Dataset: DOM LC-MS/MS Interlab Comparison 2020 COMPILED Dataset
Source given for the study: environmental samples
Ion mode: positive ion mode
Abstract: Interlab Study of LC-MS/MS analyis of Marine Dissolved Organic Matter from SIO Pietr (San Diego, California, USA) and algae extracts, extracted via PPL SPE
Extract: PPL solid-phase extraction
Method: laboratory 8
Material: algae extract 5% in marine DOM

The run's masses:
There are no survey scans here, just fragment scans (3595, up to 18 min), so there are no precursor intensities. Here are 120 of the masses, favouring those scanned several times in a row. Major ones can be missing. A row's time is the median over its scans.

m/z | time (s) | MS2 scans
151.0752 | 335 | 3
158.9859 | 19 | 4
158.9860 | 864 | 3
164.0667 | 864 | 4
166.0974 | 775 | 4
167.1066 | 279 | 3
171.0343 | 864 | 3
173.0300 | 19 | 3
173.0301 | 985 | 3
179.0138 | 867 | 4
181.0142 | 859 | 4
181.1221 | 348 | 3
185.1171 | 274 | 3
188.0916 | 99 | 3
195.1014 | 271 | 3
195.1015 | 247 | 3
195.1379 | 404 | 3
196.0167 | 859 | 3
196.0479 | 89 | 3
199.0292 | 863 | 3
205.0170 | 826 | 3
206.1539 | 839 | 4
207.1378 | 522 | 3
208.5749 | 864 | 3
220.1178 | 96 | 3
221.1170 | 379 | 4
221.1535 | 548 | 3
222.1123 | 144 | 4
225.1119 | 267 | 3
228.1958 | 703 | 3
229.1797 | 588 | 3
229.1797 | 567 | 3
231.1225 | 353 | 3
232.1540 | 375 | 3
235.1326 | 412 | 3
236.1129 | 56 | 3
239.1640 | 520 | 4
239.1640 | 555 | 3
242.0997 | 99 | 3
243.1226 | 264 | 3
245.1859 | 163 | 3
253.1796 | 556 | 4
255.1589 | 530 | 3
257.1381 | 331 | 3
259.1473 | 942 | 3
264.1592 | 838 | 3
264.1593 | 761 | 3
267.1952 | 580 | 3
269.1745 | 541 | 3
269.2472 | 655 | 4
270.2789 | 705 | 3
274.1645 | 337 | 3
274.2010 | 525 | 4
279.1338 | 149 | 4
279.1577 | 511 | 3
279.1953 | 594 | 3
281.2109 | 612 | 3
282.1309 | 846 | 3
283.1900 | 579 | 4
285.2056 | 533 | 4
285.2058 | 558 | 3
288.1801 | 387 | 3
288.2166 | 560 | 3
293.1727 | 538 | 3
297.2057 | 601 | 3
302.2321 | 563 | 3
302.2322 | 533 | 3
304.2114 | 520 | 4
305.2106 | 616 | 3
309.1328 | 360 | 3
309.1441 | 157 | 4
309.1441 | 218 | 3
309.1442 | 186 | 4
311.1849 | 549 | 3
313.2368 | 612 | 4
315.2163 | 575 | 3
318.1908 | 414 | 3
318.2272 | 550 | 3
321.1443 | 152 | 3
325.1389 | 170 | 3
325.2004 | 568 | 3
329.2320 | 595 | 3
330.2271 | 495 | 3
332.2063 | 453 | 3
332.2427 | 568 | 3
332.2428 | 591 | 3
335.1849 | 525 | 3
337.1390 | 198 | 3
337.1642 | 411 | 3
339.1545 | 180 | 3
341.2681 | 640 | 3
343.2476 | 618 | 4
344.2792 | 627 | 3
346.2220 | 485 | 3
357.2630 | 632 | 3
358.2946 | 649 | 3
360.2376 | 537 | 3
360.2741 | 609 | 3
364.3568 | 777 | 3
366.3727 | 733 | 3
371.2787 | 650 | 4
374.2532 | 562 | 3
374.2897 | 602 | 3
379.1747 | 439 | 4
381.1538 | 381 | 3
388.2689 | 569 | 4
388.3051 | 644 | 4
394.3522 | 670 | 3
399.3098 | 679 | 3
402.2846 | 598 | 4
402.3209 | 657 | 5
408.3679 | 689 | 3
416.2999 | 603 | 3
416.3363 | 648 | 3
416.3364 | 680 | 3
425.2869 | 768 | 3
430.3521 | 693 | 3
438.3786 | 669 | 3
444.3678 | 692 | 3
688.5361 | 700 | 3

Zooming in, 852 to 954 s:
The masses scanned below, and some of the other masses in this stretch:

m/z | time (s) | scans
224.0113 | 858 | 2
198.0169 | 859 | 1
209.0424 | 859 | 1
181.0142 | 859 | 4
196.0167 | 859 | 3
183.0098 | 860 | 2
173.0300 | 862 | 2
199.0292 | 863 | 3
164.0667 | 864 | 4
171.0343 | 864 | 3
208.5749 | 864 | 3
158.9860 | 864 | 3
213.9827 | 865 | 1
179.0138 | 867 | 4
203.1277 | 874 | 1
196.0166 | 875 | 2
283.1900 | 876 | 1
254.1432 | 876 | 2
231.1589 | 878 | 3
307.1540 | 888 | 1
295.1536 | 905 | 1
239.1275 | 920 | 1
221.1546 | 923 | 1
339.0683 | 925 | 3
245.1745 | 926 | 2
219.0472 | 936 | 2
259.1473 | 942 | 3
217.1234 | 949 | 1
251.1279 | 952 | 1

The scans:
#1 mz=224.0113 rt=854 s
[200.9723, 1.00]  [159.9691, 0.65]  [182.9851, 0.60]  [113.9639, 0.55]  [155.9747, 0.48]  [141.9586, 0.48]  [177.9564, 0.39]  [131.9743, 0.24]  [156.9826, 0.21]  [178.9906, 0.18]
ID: Likely inorganic or metal-containing ion. Confidence 0.80.

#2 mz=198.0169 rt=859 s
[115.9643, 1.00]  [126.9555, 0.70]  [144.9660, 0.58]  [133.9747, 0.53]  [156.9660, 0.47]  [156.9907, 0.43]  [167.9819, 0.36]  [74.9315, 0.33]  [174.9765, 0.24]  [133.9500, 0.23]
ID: Likely inorganic or metal-containing ion. Confidence 0.80.

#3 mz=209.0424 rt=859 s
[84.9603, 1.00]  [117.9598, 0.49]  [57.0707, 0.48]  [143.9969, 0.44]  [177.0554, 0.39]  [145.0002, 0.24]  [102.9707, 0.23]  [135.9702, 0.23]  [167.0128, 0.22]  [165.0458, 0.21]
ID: Unassigned.

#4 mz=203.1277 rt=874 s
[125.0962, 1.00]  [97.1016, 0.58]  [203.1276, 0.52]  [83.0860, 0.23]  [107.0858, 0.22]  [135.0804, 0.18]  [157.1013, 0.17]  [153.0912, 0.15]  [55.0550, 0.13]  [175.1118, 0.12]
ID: Tentatively COC(=O)CCCCCCCC(=O)O (C10H18O4, [M+H]+). Confidence 0.62.
Annotated peaks:
203.1276: C10H19O4+ (precursor)
153.0912: C9H13O2+
135.0804: C9H11O+
125.0962: C8H13O+ loss of C2H6O3
107.0858: C8H11+
97.1016: C7H13+
83.0860: C6H11+
55.0550: C4H7+
Chance of each structure for C10H18O4 [M+H]+:
COC(=O)CCCCCCCC(=O)O, p=62%
Sebacic acid, O=C(O)CCCCCCCCC(=O)O, p=9%
something else, p=29%

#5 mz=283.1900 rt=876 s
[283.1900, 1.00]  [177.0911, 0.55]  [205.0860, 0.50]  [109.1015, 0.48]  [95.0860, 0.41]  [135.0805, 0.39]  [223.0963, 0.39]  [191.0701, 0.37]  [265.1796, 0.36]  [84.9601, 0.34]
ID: Ion formula probably C16H27O4+. Confidence 0.67.
Annotated peaks:
283.1900: C16H27O4+ (precursor)
265.1796: C16H25O3+ loss of H2O
135.0805: C9H11O+
109.1015: C8H13+
95.0860: C7H11+

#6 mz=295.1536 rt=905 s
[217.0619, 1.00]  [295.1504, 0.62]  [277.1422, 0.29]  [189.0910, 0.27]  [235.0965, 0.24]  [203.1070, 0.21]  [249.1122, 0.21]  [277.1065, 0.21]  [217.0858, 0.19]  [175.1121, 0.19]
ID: Precursor loses C2H6O to 249.1122.

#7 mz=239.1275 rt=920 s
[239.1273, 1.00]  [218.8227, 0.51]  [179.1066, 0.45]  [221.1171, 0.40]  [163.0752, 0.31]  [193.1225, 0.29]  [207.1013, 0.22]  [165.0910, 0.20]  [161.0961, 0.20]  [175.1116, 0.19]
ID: Ion C13H19O4+, likely [M+H]+ of C13H18O4; structure open. Confidence 0.94.
Annotated peaks:
239.1273: C13H19O4+ (precursor)
221.1171: C13H17O3+ loss of H2O
207.1013: C12H15O3+ loss of CH4O
193.1225: C12H17O2+ loss of CH2O2
179.1066: C11H15O2+ loss of C2H4O2
175.1116: C12H15O+ loss of CH2O2 + H2O
165.0910: C10H13O2+ loss of C3H6O2
163.0752: C10H11O2+ loss of C3H8O2
161.0961: C11H13O+ loss of C2H6O3

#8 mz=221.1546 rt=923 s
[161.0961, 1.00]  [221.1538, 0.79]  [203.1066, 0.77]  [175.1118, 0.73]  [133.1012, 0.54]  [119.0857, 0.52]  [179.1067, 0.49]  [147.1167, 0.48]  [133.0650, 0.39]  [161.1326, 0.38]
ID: Small ions: 161.1326 C12H17+, 161.0961 C11H13O+, 147.1167 C11H15+, 133.1012 C10H13+, 119.0857 C9H11+.

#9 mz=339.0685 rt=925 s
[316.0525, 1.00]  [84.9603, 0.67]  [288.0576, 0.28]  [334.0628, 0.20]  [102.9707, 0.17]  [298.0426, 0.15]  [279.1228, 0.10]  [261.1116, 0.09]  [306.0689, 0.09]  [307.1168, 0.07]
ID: Unassigned.

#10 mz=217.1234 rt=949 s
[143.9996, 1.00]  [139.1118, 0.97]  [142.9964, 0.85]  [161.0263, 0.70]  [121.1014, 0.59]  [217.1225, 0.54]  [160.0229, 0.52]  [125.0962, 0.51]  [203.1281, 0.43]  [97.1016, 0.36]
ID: Small ions: 139.1118 C9H15O+, 125.0962 C8H13O+, 121.1014 C9H13+, 97.1016 C7H13+.

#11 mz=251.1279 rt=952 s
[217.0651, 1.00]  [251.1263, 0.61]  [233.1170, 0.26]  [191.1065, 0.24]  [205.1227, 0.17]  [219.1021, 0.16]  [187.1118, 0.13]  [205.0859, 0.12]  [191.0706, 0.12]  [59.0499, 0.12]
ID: Precursor loses H2O to 233.1170, CH4O to 219.1021, CH2O2 to 205.1227, C2H4O2 to 191.1065.

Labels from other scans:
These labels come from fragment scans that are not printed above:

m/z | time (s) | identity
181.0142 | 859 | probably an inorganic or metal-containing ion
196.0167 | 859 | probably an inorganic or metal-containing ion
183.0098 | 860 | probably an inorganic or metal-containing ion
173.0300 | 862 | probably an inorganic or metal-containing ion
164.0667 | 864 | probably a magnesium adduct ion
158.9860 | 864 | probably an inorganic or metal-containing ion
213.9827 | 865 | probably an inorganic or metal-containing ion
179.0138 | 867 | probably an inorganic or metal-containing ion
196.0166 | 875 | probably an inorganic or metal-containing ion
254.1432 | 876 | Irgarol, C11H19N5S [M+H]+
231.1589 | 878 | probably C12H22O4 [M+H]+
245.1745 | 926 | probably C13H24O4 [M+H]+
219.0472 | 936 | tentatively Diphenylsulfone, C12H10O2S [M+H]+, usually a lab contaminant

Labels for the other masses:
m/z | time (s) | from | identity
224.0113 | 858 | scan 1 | probably an inorganic or metal-containing ion
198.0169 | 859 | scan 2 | probably an inorganic or metal-containing ion
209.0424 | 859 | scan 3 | unknown
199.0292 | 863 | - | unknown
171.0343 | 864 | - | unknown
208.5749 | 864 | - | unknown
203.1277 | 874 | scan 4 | tentatively COC(=O)CCCCCCCC(=O)O, C10H18O4 [M+H]+
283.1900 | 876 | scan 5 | tentatively C16H27O4+
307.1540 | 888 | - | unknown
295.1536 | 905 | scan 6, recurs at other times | unknown (perhaps background, or a peak's tail)
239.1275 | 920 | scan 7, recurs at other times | probably C13H18O4 [M+H]+ (perhaps background, or a peak's tail)
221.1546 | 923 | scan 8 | unknown
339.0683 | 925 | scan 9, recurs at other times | unknown (perhaps background, or a peak's tail)
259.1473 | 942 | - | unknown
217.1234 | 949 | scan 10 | unknown
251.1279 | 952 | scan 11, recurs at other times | unknown (perhaps background, or a peak's tail)